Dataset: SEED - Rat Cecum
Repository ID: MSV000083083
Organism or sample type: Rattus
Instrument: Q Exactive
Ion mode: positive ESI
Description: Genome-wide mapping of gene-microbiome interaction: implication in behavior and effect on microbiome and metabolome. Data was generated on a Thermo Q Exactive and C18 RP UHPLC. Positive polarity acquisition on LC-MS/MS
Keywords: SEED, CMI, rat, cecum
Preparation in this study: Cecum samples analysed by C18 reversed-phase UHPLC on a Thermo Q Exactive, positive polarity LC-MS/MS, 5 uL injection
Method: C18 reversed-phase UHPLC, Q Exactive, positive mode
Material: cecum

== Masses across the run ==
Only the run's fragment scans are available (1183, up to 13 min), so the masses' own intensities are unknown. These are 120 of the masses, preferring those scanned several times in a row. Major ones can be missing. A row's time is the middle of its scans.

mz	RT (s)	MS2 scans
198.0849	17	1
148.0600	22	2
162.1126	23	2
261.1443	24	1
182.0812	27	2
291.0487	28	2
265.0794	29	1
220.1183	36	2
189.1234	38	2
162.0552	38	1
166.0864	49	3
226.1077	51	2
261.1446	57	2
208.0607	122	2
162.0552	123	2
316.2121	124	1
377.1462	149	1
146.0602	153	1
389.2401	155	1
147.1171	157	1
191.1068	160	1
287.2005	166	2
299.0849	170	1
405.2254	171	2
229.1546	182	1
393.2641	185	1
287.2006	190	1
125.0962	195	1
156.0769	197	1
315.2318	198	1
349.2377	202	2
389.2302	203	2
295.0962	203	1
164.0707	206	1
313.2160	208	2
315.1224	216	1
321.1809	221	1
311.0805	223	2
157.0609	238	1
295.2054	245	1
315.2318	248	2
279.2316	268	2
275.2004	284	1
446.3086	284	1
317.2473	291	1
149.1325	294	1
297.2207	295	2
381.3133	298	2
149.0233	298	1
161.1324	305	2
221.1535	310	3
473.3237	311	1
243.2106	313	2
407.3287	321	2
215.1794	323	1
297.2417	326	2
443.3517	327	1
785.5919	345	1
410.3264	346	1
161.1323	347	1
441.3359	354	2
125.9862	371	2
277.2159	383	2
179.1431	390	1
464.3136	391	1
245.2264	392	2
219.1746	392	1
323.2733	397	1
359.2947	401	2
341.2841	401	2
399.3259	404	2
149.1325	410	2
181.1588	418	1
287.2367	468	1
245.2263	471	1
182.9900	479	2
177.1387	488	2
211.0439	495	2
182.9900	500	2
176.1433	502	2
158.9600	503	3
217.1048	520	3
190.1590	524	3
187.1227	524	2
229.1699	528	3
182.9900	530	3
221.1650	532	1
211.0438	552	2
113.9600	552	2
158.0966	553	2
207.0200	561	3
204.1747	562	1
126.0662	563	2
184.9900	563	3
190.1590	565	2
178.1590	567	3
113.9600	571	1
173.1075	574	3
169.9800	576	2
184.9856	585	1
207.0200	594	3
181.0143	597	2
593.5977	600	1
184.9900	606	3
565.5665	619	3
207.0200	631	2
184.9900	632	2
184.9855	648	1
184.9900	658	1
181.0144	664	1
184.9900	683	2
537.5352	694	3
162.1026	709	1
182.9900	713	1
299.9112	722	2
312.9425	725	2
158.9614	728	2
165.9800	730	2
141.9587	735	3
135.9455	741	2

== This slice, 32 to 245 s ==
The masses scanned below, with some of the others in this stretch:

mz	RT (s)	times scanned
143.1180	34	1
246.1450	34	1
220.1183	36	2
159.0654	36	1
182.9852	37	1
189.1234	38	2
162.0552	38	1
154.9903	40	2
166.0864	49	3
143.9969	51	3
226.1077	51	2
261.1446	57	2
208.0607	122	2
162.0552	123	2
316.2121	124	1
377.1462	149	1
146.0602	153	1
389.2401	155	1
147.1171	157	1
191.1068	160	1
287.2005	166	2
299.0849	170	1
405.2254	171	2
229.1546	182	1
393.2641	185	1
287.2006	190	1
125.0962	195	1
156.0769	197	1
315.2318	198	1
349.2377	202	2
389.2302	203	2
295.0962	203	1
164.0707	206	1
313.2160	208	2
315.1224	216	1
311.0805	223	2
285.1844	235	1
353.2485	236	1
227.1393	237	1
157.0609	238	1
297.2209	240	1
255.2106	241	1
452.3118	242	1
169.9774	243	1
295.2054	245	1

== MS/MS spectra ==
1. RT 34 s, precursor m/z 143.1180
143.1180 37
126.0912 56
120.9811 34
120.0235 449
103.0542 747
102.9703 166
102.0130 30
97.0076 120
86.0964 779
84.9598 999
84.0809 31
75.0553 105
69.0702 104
Best ion formula, uncertain: C7H15N2O+. Possibly formed in the source. Some main peaks are unassigned, so the spectrum may be mixed.

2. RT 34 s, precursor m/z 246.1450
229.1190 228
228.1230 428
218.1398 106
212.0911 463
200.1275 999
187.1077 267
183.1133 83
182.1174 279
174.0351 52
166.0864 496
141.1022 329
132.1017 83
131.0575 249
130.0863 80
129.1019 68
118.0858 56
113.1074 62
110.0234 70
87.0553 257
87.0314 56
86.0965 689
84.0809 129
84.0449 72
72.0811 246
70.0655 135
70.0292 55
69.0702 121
Likely formula C10H19N3O4 ([M+H]+, ion C10H20N3O4+). Confidence 0.99. Likely class: Carboxylic acids and derivatives.
Peaks:
69.0702 C5H9+
70.0292 C3H4NO+
70.0655 C4H8N+
72.0811 C4H10N+
84.0449 C4H6NO+
84.0809 C5H10N+
86.0965 C5H12N+
87.0553 C3H7N2O+
110.0234 C5H4NO2+
113.1074 C6H13N2+
118.0858 C5H12NO2+
129.1019 C6H13N2O+
130.0863 C6H12NO2+
132.1017 C6H14NO2+
141.1022 C7H13N2O+
166.0864 C9H12NO2+
183.1133 C9H15N2O2+ (CH5NO2 lost)
187.1077 C8H15N2O3+ (C2H5NO lost)
229.1190 C10H17N2O4+ (NH3 lost)

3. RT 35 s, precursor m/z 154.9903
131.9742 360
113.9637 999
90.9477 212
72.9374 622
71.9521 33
Likely inorganic or metal-containing ion. Confidence 0.80.

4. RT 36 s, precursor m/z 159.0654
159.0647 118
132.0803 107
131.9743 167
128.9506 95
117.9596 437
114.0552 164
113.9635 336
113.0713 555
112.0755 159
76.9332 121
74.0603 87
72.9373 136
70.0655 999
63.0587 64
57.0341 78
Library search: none. No formula scored well. Fragments with one fitting formula: 114.0552 C5H8NO2+, 113.0713 C5H9N2O+, 57.0341 C3H5O+.

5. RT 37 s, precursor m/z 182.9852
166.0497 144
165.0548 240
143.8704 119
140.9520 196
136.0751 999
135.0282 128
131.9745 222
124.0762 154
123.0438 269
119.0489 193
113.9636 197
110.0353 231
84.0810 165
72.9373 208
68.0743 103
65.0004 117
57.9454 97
Probably not a sample metabolite as such: iron adduct ion, FeC5H7N2O2+. This scan alone may not settle the call. Confidence 0.76.

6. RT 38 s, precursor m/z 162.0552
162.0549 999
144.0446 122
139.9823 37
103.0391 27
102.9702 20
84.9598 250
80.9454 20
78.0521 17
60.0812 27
The ion is C9H8NO2+.

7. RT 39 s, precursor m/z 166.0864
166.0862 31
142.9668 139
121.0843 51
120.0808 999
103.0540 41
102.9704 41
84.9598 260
Likely Phenylalanine, NC(Cc1ccccc1)C(=O)O (C9H11NO2, [M+H]+). Confidence 0.89. Likely class: Carboxylic acids and derivatives.
Possible structures for C9H11NO2 [M+H]+ (probability):
Phenylalanine, NC(Cc1ccccc1)C(=O)O, p=0.89
not listed, p=0.11
Peaks:
103.0540 C8H7+ (CH5NO2 lost)
120.0808 C8H10N+ phenylalanine immonium
166.0862 precursor

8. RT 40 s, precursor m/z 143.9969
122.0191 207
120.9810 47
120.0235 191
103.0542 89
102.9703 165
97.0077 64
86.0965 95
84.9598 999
Likely inorganic or metal-containing ion. This scan alone may not settle the call. Confidence 0.78.

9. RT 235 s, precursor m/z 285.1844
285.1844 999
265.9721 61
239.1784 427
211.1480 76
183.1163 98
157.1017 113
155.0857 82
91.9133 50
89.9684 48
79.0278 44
The ion is C19H25O2+.

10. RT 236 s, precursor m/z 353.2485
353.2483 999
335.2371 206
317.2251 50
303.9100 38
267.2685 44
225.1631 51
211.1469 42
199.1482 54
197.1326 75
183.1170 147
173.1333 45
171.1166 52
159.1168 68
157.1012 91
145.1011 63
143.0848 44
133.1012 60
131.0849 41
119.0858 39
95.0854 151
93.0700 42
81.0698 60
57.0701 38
The ion is C24H33O2+. Confidence 0.99. Likely class: Steroids and steroid derivatives.
Peaks:
57.0701 C4H9+
81.0698 C6H9+
93.0700 C7H9+
95.0854 C7H11+
119.0858 C9H11+
131.0849 C10H11+
133.1012 C10H13+
143.0848 C11H11+
145.1011 C11H13+
157.1012 C12H13+
159.1168 C12H15+
171.1166 C13H15+
173.1333 C13H17+
183.1170 C14H15+
197.1326 C15H17+
199.1482 C15H19+
225.1631 C17H21+
317.2251 C24H29+ (2 H2O lost)
335.2371 C24H31O+ (H2O lost)
353.2483 precursor

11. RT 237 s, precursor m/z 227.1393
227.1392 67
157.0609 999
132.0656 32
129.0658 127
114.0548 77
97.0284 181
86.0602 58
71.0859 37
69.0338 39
Likely pentobarbital, CCCC(C)C1(CC)C(=O)NC(=O)NC1=O (C11H18N2O3, [M+H]+). Confidence 0.74. Likely class: Azolidines.
Possible structures for C11H18N2O3 [M+H]+ (probability):
pentobarbital, CCCC(C)C1(CC)C(=O)NC(=O)NC1=O, p=0.74
not listed, p=0.26
Peaks:
86.0602 C4H8NO+
97.0284 C5H5O2+
114.0548 C5H8NO2+
129.0658 C5H9N2O2+ (C6H10O lost)
157.0609 C6H9N2O3+ (piece *C1(CC)C(=O)NC(=O)NC1=O)
227.1392 precursor

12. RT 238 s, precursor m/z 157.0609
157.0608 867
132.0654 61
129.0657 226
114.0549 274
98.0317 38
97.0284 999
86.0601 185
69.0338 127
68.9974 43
The ion is C6H9N2O3+. Confidence 1.00. Likely class: Diazines. Possibly formed in the source.
Peaks:
68.9974 C3HO2+ (C3H8N2O lost)
69.0338 C4H5O+ (C2H4N2O2 lost)
86.0601 C4H8NO+ (C2HNO2 lost)
97.0284 C5H5O2+ (CH4N2O lost)
114.0549 C5H8NO2+ (HNCO lost)
129.0657 C5H9N2O2+ (CO lost)
157.0608 precursor

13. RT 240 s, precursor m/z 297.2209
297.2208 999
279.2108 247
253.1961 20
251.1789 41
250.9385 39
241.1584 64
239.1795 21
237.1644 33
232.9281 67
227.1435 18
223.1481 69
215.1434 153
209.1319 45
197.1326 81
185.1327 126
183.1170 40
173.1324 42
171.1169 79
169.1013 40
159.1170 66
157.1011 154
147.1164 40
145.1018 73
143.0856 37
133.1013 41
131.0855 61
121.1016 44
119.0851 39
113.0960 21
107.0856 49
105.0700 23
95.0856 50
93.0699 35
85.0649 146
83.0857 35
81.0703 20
The ion is C21H29O+. Confidence 0.96.
Peaks:
81.0703 C6H9+
83.0857 C6H11+
85.0649 C5H9O+
93.0699 C7H9+
95.0856 C7H11+
105.0700 C8H9+
107.0856 C8H11+
113.0960 C7H13O+
119.0851 C9H11+
121.1016 C9H13+
131.0855 C10H11+
133.1013 C10H13+
143.0856 C11H11+
145.1018 C11H13+
147.1164 C11H15+
157.1011 C12H13+
159.1170 C12H15+
169.1013 C13H13+
171.1169 C13H15+
173.1324 C13H17+
183.1170 C14H15+
185.1327 C14H17+
197.1326 C15H17+
209.1319 C16H17+ (C5H12O lost)
215.1434 C15H19O+ (C6H10 lost)
223.1481 C17H19+ (C4H10O lost)
227.1435 C16H19O+ (C5H10 lost)
237.1644 C18H21+ (C3H8O lost)
239.1795 C18H23+ (C3H6O lost)
241.1584 C17H21O+ (C4H8 lost)
251.1789 C19H23+ (C2H6O lost)
253.1961 C19H25+ (C2H4O lost)
279.2108 C21H27+ (H2O lost)
297.2208 precursor

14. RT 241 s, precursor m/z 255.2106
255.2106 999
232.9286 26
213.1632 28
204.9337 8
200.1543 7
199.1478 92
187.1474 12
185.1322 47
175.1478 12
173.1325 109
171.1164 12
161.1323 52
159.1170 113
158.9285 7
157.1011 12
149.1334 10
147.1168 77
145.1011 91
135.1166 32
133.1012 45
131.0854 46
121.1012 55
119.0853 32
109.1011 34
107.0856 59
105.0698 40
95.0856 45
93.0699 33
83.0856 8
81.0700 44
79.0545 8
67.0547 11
The ion is C19H27+. Confidence 1.00.
Peaks:
67.0547 C5H7+
79.0545 C6H7+
81.0700 C6H9+
83.0856 C6H11+
93.0699 C7H9+
95.0856 C7H11+
105.0698 C8H9+
107.0856 C8H11+
109.1011 C8H13+
119.0853 C9H11+
121.1012 C9H13+
131.0854 C10H11+
133.1012 C10H13+
135.1166 C10H15+
145.1011 C11H13+
147.1168 C11H15+
149.1334 C11H17+
157.1011 C12H13+ (C7H14 lost)
159.1170 C12H15+ (C7H12 lost)
161.1323 C12H17+ (C7H10 lost)
171.1164 C13H15+ (C6H12 lost)
173.1325 C13H17+ (C6H10 lost)
175.1478 C13H19+ (C6H8 lost)
185.1322 C14H17+ (C5H10 lost)
187.1474 C14H19+ (C5H8 lost)
199.1478 C15H19+ (C4H8 lost)
213.1632 C16H21+ (C3H6 lost)
255.2106 precursor

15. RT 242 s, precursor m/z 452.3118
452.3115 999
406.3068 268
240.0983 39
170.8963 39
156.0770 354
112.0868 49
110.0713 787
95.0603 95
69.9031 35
Likely formula C24H41N3O5 ([M+H]+, ion C24H42N3O5+). Confidence 0.94. Likely class: Carboxylic acids and derivatives.
Possible structures for C24H41N3O5 [M+H]+ (probability):
O=C(O)CCCCCCCCCCCCCCCCC(=O)NC(Cc1cnc[nH]1)C(=O)O (in silico), p=0.12
O=C(CCCCCCCC1OC1CCCCCCCCO)NC(Cc1cnc[nH]1)C(=O)O (in silico), p=0.04
not listed, p=0.84
Peaks:
95.0603 C5H7N2+
110.0713 C5H8N3+
112.0868 C5H10N3+
156.0770 C6H10N3O2+
240.0983 C10H14N3O4+
406.3068 C23H40N3O3+ (CH2O2 lost)
452.3115 precursor

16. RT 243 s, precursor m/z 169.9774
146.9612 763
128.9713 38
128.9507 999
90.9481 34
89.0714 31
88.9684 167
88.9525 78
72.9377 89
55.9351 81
Likely inorganic or metal-containing ion. Confidence 0.80.

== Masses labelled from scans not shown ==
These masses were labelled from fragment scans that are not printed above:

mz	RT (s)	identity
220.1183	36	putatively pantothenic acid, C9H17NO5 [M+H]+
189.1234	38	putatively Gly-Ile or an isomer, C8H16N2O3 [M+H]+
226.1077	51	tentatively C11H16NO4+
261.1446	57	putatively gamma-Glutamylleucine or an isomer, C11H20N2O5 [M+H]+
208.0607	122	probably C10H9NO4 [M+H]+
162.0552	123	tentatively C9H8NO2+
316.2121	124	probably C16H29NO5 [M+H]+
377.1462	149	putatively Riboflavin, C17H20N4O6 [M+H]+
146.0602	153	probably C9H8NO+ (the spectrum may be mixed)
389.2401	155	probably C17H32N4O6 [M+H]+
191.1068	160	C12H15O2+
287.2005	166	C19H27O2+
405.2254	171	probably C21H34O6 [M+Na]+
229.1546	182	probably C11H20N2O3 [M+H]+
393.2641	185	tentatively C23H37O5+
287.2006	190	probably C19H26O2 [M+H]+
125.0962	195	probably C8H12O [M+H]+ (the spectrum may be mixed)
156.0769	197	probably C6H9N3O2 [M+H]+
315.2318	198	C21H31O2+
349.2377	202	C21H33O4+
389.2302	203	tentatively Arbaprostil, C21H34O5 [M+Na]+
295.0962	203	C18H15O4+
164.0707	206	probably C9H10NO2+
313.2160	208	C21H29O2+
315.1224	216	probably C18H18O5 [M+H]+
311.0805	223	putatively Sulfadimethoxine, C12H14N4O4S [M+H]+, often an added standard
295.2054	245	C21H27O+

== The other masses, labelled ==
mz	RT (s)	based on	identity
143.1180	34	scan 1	tentatively C7H15N2O+ (the spectrum may be mixed)
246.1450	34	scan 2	probably C10H19N3O4 [M+H]+
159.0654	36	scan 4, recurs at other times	unknown (perhaps background, or a peak's tail)
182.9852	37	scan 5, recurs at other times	probably an iron adduct ion (perhaps background, or a peak's tail)
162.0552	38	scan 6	probably C9H8NO2+
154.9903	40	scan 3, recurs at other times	probably an inorganic or metal-containing ion (perhaps background, or a peak's tail)
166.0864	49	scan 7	likely Phenylalanine, C9H11NO2 [M+H]+
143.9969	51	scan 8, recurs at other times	probably an inorganic or metal-containing ion (perhaps background, or a peak's tail)
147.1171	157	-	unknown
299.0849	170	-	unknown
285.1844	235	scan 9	probably C19H25O2+
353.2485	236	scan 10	C24H33O2+
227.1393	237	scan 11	likely pentobarbital, C11H18N2O3 [M+H]+
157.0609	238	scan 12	C6H9N2O3+
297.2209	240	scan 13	C21H29O+
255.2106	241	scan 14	C19H27+
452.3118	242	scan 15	probably C24H41N3O5 [M+H]+
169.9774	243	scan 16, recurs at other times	probably an inorganic or metal-containing ion (perhaps background, or a peak's tail)